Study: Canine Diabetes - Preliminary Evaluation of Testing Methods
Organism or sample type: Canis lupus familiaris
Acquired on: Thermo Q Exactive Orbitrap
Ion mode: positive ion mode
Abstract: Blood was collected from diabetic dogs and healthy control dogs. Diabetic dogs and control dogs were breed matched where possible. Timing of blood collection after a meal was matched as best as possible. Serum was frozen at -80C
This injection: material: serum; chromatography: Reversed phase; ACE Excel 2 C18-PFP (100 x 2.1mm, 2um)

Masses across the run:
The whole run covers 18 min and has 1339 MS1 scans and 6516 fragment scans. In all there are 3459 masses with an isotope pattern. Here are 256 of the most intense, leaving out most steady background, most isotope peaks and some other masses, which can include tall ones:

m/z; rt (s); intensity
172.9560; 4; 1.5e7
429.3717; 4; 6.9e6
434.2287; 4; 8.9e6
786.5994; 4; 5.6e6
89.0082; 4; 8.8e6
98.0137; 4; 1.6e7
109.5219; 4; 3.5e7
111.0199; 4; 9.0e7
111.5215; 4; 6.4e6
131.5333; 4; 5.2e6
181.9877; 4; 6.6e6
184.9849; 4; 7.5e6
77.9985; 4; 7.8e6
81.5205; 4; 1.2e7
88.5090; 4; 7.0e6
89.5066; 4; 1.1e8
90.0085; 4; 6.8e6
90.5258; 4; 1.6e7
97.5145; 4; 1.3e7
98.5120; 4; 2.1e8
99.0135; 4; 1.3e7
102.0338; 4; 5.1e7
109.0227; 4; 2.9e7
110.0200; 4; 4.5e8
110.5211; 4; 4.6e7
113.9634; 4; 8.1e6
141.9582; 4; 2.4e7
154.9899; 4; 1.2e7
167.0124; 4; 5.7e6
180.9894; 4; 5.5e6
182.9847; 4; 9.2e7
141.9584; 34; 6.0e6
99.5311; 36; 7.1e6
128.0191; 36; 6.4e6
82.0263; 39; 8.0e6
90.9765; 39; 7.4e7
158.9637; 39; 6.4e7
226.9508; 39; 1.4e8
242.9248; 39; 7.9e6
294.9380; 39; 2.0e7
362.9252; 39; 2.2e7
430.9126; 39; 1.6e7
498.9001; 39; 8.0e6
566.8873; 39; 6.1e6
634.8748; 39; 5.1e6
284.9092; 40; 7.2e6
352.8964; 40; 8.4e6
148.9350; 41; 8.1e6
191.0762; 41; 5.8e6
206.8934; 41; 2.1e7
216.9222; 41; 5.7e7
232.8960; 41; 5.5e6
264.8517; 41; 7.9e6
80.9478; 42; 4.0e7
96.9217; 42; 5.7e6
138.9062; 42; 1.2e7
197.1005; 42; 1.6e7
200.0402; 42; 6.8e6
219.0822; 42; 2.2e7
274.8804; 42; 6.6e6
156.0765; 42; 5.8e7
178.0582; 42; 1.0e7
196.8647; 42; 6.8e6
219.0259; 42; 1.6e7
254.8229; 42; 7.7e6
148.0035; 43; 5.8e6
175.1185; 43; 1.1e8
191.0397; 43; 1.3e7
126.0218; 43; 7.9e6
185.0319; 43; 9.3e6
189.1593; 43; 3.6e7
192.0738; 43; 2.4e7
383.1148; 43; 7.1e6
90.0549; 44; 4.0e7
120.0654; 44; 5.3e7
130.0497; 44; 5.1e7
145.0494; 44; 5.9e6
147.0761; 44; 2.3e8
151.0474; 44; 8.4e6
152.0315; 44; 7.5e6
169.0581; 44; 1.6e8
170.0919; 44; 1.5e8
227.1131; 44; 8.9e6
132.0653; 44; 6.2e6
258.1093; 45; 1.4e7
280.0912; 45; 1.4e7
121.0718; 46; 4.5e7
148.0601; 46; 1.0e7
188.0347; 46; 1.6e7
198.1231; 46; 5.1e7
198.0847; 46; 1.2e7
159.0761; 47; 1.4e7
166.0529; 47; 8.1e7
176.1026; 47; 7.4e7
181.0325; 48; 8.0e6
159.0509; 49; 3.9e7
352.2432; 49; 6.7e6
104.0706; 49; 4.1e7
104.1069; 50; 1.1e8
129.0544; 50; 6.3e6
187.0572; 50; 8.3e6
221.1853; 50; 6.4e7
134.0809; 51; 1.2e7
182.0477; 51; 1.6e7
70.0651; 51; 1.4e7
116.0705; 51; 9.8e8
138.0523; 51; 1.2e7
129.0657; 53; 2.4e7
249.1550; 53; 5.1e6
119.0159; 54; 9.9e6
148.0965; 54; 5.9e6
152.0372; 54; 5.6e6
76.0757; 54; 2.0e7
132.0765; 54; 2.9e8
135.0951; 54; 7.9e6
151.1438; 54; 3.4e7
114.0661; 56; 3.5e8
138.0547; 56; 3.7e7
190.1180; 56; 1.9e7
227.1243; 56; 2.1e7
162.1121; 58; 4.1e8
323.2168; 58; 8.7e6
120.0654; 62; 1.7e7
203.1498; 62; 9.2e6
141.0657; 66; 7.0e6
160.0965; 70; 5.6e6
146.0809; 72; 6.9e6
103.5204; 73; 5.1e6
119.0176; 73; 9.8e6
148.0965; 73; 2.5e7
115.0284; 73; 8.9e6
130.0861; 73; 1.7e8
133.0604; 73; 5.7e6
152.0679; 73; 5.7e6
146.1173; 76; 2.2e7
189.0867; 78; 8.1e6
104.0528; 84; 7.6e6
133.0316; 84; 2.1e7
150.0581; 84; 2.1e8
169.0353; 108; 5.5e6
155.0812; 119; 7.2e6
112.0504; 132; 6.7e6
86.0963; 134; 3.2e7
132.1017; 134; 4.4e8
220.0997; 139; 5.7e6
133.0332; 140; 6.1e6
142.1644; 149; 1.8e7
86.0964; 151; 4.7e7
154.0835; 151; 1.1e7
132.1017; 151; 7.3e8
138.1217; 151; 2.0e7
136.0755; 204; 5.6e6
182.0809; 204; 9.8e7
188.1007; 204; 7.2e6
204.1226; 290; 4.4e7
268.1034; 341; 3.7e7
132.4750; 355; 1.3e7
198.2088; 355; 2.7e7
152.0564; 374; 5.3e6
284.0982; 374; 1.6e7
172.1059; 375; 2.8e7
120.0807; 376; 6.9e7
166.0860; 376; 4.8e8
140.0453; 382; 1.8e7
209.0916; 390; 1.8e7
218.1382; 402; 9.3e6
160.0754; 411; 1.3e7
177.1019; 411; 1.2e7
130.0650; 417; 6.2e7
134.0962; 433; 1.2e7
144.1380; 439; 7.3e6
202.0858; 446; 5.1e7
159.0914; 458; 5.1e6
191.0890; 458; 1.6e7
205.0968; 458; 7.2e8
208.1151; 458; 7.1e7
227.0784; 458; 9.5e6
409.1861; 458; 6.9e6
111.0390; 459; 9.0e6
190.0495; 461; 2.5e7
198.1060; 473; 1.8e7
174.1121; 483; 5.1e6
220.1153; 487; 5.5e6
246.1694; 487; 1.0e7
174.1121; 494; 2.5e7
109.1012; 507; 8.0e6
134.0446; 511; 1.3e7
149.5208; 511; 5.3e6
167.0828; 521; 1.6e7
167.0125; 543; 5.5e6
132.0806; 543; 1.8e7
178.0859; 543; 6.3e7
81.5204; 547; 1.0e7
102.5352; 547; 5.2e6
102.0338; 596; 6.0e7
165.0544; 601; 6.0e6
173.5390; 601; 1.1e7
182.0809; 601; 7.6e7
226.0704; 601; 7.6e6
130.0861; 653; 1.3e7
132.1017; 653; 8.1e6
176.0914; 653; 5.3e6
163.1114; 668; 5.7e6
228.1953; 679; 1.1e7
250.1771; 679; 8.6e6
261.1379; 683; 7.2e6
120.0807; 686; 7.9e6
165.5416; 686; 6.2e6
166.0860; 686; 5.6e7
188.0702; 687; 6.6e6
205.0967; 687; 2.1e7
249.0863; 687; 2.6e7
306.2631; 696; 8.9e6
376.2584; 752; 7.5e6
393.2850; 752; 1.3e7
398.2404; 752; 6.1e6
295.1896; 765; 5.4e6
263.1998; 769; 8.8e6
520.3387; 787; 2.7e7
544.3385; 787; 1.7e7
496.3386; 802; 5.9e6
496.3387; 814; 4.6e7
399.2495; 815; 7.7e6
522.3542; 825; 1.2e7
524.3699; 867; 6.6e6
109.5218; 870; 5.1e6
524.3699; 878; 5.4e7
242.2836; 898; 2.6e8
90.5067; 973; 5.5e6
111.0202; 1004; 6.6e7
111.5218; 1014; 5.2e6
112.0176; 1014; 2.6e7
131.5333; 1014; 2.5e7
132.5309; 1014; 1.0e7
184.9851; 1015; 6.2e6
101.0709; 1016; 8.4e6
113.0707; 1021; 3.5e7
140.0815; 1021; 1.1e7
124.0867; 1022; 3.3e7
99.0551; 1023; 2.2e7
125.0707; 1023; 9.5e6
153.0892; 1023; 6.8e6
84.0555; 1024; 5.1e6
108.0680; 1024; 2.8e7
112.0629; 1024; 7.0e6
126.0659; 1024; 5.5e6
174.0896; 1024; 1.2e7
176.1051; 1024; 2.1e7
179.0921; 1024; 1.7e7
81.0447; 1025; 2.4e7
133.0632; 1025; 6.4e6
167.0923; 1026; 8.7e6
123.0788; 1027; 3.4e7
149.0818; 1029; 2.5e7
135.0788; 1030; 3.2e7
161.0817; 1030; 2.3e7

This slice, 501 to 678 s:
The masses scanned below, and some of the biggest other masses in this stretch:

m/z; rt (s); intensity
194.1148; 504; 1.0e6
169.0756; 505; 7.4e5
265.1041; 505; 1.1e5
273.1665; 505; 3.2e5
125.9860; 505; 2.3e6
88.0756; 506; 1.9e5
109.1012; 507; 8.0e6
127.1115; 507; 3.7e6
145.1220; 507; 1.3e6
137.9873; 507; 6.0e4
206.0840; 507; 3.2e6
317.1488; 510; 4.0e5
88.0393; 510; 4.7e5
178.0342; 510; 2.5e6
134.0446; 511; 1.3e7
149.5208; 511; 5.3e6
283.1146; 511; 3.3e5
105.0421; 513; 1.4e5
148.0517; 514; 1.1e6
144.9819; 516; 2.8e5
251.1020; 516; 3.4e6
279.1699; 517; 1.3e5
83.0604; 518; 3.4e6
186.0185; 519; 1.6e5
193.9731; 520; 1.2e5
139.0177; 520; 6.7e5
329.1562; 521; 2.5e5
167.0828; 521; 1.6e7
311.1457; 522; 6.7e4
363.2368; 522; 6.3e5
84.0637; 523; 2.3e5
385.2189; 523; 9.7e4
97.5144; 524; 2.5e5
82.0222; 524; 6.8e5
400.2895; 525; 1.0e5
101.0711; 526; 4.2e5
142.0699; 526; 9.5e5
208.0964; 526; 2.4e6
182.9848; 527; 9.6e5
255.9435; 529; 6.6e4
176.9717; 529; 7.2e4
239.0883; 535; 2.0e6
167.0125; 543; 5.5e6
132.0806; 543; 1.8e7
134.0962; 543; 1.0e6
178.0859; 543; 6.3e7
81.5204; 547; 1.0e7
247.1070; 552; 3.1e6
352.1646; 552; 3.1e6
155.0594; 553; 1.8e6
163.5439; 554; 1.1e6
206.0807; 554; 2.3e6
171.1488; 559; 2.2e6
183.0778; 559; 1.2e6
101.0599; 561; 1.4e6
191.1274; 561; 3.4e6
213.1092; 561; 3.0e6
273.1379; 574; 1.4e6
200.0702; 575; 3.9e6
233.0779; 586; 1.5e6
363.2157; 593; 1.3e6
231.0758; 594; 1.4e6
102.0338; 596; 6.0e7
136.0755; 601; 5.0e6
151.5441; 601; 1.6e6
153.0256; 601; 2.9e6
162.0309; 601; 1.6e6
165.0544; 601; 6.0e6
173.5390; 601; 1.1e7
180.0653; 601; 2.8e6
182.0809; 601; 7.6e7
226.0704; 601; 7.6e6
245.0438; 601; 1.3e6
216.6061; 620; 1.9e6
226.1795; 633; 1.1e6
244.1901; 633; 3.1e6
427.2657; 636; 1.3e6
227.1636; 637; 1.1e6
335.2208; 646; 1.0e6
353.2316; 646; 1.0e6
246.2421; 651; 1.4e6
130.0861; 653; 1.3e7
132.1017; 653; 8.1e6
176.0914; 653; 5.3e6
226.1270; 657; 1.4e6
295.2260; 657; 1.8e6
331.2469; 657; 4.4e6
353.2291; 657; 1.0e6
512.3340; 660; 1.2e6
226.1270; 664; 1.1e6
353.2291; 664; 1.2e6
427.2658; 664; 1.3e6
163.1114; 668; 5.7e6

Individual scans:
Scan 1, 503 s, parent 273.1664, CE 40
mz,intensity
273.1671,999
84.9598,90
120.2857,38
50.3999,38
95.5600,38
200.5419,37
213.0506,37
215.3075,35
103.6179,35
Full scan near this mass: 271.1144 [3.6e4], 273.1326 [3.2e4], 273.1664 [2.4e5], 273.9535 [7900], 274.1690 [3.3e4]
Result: Ion formula C12H26NaO5+; adduct and structure open. Another ion of the same compound would help confirm this.

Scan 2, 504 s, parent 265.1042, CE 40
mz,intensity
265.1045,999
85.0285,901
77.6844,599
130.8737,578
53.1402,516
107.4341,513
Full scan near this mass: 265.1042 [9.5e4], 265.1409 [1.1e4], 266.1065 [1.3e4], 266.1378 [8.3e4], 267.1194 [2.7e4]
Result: Ion formula probably C12H18NaO5+. Another ion of the same compound would help confirm this. Some main peaks are unassigned, so the spectrum may be mixed.

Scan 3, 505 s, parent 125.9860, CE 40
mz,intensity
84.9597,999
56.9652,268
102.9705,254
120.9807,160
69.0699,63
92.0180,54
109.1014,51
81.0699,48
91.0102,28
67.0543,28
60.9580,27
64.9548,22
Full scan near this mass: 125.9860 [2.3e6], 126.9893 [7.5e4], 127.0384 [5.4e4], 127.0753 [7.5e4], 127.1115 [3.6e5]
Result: Likely inorganic or metal-containing ion.

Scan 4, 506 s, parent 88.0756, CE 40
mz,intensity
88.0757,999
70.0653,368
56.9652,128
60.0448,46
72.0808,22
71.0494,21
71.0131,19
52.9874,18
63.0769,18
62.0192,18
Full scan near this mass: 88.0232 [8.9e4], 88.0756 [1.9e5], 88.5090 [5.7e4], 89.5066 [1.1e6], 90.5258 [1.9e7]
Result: Likely formula C4H9NO ([M+H]+, ion C4H10NO+).
Peak assignments: 60.0448 C2H6NO+ (C2H4 lost); 70.0653 C4H8N+ (H2O lost); 71.0494 C4H7O+ (NH3 lost); 88.0757 precursor

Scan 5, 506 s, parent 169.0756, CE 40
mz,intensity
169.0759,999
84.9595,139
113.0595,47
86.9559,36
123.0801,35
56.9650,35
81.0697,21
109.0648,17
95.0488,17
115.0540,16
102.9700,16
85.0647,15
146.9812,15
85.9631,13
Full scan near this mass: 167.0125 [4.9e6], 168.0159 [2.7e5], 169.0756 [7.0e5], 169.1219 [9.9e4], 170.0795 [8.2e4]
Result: No confident formula. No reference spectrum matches.

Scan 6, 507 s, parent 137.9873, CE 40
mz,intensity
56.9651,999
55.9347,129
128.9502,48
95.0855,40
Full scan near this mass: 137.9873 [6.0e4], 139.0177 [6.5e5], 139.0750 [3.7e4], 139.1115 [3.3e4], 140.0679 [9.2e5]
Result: Likely inorganic or metal-containing ion.

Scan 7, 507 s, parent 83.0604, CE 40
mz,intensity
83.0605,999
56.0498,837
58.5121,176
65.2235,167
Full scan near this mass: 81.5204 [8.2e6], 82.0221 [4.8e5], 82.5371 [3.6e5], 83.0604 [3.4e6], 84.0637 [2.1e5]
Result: [M+H]+ of C4H6N2; best candidate, uncertain: Fomepizole, Cc1cn[nH]c1. This scan alone may not settle the call.
Peak assignments: 56.0498 C3H6N+ (HCN lost); 83.0605 precursor
Possible structures for C4H6N2 [M+H]+ (probability): Fomepizole, Cc1cn[nH]c1 (61%); 4-methylimidazole, Cc1cnc[nH]1 (4%); 1-Methylimidazole, Cn1ccnc1 (3%); not listed (32%)

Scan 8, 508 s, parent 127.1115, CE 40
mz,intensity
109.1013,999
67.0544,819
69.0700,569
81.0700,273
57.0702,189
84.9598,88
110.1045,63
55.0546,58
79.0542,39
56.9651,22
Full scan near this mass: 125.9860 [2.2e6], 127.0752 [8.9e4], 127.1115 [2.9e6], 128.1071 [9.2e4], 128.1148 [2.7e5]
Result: Likely formula C8H14O ([M+H]+, ion C8H15O+).
Peak assignments: 55.0546 C4H7+ (C4H8O lost); 57.0702 C4H9+ (C4H6O lost); 67.0544 C5H7+ (C3H8O lost); 69.0700 C5H9+ (C3H6O lost); 81.0700 C6H9+ (C2H6O lost); 109.1013 C8H13+ (H2O lost)

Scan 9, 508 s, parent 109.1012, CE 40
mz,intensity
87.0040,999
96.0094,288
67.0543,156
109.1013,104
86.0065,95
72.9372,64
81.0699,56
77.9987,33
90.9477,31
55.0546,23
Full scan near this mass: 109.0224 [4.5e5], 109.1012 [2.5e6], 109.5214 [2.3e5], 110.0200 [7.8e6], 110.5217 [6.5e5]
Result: Ion formula C8H13+; adduct and structure open. Another ion of the same compound would help confirm this. Some main peaks are unassigned, so the spectrum may be mixed.

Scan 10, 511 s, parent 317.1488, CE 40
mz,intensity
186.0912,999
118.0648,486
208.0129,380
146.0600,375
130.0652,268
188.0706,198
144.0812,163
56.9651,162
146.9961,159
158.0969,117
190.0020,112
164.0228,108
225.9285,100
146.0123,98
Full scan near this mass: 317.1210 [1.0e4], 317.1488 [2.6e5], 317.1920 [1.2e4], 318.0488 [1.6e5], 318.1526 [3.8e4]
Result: No confident formula. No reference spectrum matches.

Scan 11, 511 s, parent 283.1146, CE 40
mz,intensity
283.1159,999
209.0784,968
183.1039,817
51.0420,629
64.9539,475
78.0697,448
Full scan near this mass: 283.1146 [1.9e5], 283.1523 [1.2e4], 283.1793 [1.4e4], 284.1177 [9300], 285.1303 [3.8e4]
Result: Ion formula probably C12H20NaO6+.

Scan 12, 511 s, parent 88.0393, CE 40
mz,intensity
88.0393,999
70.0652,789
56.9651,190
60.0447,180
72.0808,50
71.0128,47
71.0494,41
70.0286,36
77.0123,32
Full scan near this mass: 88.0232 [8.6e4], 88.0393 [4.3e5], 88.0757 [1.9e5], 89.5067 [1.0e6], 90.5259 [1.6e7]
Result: Likely formula C3H5NO2 ([M+H]+, ion C3H6NO2+).

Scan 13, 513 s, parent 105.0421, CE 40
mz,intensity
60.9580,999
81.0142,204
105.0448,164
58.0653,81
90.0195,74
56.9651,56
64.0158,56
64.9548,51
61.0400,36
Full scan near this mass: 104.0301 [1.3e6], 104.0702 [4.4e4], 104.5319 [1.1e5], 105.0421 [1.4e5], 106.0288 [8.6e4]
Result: Ion formula C4H6N2Na+; adduct and structure open. Another ion of the same compound would help confirm this. Some main peaks are unassigned, so the spectrum may be mixed. The spectrum may be mixed.

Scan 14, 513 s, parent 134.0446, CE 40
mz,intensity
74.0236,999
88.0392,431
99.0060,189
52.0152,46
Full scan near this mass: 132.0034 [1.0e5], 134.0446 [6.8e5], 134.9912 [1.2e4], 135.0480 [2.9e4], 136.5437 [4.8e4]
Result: Ion formula C4H8NO4+; adduct and structure open. Class: Carboxylic acids and derivatives.
Peak assignments: 74.0236 C2H4NO2+ (C2H4O2 lost); 88.0392 C3H6NO2+ (CH2O2 lost)
Possible structures for C4H7NO4 [M+H]+ (probability): Aspartic acid, NC(CC(=O)O)C(=O)O (14%); not listed (86%)

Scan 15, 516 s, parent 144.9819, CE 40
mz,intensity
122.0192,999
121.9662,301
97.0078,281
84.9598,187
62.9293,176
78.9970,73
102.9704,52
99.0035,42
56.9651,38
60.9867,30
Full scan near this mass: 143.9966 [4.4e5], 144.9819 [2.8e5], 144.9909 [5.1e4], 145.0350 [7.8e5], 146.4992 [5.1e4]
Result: Likely inorganic or metal-containing ion. The spectrum may be mixed.

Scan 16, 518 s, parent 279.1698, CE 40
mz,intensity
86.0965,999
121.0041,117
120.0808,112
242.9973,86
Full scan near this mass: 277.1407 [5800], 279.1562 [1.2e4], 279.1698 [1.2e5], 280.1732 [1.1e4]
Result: Ion formula probably C15H23N2O3+. Class: Carboxylic acids and derivatives.
Peak assignments: 86.0965 C5H12N+; 120.0808 C8H10N+

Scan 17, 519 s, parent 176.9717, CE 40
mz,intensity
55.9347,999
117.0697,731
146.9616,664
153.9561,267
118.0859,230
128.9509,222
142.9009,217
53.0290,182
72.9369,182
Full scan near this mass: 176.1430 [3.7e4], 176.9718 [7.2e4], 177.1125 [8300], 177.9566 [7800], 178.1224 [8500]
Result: Likely inorganic or metal-containing ion.

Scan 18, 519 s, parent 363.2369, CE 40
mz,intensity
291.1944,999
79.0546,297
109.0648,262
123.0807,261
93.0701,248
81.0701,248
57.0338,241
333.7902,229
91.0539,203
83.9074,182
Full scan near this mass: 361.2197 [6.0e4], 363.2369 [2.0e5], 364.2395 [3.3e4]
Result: Likely formula C18H34O7 ([M+H]+, ion C18H35O7+).
Peak assignments: 57.0338 C3H5O+; 79.0546 C6H7+; 81.0701 C6H9+; 91.0539 C7H7+; 93.0701 C7H9+; 109.0648 C7H9O+; 123.0807 C8H11O+; 291.1944 C18H27O3+

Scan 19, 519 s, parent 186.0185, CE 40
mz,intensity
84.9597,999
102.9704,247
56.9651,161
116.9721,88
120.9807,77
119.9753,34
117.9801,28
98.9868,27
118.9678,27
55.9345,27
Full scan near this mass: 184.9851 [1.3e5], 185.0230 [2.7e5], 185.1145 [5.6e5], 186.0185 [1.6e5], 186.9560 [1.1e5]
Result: Likely inorganic or metal-containing ion.

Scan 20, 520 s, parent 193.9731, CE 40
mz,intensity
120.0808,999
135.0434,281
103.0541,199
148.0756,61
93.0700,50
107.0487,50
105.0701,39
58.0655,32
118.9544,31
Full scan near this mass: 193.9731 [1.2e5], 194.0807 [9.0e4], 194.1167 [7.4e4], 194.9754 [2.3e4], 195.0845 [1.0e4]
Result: No confident formula. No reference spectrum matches. The spectrum may be mixed.

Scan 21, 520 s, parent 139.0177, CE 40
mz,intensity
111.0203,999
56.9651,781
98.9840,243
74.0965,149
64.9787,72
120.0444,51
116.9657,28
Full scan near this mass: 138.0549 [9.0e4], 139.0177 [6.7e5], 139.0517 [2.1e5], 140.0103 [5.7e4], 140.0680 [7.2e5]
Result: Likely inorganic or metal-containing ion. This scan alone may not settle the call.

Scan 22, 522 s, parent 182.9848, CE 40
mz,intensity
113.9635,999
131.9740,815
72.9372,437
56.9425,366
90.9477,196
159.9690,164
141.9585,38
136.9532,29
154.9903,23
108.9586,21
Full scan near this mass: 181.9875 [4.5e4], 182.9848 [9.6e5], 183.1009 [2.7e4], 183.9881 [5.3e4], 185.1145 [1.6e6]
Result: Likely inorganic or metal-containing ion.

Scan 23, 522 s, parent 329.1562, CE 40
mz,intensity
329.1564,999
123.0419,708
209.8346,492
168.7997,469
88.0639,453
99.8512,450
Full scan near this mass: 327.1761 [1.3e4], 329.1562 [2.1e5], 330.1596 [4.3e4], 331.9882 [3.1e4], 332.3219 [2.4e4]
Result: Ion formula probably C14H26NaO7+. This scan alone may not settle the call. Some main peaks are unassigned, so the spectrum may be mixed.

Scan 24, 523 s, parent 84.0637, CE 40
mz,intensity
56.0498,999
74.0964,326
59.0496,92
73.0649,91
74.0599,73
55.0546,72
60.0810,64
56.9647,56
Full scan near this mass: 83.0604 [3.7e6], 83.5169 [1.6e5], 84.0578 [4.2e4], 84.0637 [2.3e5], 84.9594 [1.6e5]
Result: Likely formula C4H6N2 ([M+H]+, ion C4H7N2+). What was isolated is the M+1 isotope of that ion. The spectrum may be mixed.

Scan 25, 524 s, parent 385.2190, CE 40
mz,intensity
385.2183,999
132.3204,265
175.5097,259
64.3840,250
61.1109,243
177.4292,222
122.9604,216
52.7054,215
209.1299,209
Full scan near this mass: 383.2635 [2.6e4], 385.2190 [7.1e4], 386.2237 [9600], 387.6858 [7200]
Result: Comes out with scan 18, and the two masses fit one molecule, C18H34O7, as [M+H]+ there and [M+Na]+ here. The ion is then C18H34NaO7+.

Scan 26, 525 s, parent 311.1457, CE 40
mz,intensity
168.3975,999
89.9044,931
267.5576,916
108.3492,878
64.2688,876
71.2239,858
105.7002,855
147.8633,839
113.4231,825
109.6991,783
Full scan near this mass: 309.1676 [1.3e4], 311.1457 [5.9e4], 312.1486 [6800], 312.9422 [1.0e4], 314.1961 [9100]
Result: Ion formula probably C14H24NaO6+. Another ion of the same compound would help confirm this. Some main peaks are unassigned, so the spectrum may be mixed.

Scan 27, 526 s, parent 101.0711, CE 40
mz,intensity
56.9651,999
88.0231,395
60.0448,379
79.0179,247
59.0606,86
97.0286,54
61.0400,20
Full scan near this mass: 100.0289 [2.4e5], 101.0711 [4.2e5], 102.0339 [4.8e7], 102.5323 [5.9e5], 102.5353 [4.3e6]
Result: Ion formula probably C4H9N2O+. Another ion of the same compound would help confirm this. Some main peaks are unassigned, so the spectrum may be mixed.

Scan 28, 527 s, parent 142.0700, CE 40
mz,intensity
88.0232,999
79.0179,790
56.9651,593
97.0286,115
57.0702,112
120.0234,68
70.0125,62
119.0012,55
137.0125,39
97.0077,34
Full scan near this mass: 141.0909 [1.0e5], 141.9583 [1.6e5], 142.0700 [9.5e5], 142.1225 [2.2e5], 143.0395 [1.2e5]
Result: No confident formula. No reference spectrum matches.

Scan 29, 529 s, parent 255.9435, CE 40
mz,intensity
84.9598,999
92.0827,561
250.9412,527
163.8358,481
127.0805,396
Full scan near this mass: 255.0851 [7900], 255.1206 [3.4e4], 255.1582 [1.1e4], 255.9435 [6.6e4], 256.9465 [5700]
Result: Likely inorganic or metal-containing ion.

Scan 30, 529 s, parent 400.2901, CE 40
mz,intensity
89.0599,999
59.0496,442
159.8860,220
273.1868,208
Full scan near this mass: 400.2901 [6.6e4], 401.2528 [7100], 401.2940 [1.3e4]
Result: Ion formula probably C18H42NO8+. This scan alone may not settle the call.
Peak assignments: 59.0496 C3H7O+; 89.0599 C4H9O2+
Possible structures for C18H38O8 [M+NH4]+ (probability): 1,4-bis[2-[2-(2-methoxyethoxy)ethoxy]ethoxy]butane, COCCOCCOCCOCCCCOCCOCCOCCOC (15%); COCCOCCOCCOCCOCCOCCOCCOC(C)C (4%); not listed (81%)

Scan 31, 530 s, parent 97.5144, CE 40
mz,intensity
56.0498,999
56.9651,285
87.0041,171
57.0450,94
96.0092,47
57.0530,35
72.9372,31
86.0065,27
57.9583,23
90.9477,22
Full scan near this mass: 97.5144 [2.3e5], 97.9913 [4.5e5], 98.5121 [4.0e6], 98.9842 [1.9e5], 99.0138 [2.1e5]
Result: No confident formula. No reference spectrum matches. The spectrum may be mixed.

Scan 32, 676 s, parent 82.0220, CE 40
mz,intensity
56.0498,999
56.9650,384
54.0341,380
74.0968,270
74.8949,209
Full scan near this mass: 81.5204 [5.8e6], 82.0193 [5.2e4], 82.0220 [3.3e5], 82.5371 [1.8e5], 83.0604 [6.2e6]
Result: No confident formula. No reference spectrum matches. The spectrum may be mixed.

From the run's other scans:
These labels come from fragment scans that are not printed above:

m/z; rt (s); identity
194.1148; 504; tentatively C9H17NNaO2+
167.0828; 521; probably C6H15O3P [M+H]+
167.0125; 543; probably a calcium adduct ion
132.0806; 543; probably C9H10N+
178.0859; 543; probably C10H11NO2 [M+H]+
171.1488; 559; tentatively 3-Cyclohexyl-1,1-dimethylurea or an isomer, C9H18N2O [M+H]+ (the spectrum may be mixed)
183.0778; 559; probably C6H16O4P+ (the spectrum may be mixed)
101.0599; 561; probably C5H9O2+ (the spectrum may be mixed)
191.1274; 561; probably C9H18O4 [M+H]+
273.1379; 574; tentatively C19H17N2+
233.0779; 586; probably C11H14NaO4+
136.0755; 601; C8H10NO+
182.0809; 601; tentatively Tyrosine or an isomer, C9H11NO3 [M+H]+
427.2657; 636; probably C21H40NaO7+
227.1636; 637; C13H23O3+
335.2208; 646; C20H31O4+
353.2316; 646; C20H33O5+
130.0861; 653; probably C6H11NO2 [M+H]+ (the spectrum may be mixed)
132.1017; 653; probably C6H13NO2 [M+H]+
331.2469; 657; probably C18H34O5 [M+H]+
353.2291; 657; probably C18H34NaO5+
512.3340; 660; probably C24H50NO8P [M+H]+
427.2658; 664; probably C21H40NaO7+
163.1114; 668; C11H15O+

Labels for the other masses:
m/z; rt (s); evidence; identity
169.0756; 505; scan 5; unknown
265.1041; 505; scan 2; tentatively C12H18NaO5+ (the spectrum may be mixed)
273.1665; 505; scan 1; probably C12H26NaO5+
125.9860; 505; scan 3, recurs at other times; probably an inorganic or metal-containing ion (perhaps background, or a peak's tail)
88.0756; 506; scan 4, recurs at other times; probably C4H9NO [M+H]+ (perhaps background, or a peak's tail)
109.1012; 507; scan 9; probably C8H13+ (the spectrum may be mixed)
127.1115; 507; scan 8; probably C8H14O [M+H]+
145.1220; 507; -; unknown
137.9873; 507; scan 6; probably an inorganic or metal-containing ion
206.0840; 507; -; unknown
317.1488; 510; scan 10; unknown
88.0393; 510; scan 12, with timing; C3H6NO2+, probably an in-source fragment of the molecule that gives 134.0446 (C4H8NO4+)
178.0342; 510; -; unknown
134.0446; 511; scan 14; C4H8NO4+
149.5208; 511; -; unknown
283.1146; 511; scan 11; tentatively C12H20NaO6+
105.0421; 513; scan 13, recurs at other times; probably C4H6N2Na+ (the spectrum may be mixed) (perhaps background, or a peak's tail)
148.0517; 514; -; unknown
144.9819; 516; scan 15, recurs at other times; probably an inorganic or metal-containing ion (perhaps background, or a peak's tail)
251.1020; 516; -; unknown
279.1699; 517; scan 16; tentatively C15H23N2O3+
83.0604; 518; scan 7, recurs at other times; tentatively Fomepizole, C4H6N2 [M+H]+ (perhaps background, or a peak's tail)
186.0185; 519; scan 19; probably an inorganic or metal-containing ion
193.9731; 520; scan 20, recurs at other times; unknown (perhaps background, or a peak's tail)
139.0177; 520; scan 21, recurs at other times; probably an inorganic or metal-containing ion (perhaps background, or a peak's tail)
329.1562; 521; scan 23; tentatively C14H26NaO7+ (the spectrum may be mixed)
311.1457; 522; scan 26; tentatively C14H24NaO6+ (the spectrum may be mixed)
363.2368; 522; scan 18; probably C18H34O7 [M+H]+
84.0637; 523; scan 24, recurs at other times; perhaps an isotope peak of C4H7N2+ (perhaps background, or a peak's tail)
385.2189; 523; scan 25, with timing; probably [M+Na]+ of the molecule that gives 363.2368 (C18H34O7)
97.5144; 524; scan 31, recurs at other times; unknown (perhaps background, or a peak's tail)
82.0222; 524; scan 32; unknown
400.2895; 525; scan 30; tentatively C18H42NO8+
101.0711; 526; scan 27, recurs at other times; tentatively C4H9N2O+ (the spectrum may be mixed) (perhaps background, or a peak's tail)
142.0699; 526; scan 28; unknown
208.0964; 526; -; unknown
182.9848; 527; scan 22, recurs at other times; probably an inorganic or metal-containing ion (perhaps background, or a peak's tail)
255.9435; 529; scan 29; probably an inorganic or metal-containing ion
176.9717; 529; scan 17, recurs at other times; probably an inorganic or metal-containing ion (perhaps background, or a peak's tail)
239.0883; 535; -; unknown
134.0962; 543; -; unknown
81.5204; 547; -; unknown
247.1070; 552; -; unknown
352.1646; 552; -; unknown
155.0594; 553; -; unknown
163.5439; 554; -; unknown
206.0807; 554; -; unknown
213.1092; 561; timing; probably [M+Na]+ of the molecule that gives 191.1274 (C9H18O4)
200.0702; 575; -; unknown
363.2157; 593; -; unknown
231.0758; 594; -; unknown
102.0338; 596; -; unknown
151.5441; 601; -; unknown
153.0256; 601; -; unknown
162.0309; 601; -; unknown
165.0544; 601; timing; probably [M+H-NH3]+ of the molecule that gives 182.0809 (tentatively Tyrosine or an isomer)
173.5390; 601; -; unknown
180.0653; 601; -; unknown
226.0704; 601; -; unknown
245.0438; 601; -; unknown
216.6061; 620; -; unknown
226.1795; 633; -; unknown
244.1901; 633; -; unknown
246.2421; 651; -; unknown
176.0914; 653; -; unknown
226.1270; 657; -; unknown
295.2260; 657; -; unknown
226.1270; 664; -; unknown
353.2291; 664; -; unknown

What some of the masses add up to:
- At 522 s, 2 masses probably come from one molecule, C18H34O7: 363.2368 [M+H]+ and 385.2189 [M+Na]+.
- At 561 s, 2 masses probably come from one molecule, C9H18O4: 191.1274 [M+H]+ and 213.1092 [M+Na]+.
- At 601 s, 2 masses probably come from one molecule, tentatively Tyrosine or an isomer (C9H11NO3): 182.0809 [M+H]+ and 165.0544 [M+H-NH3]+.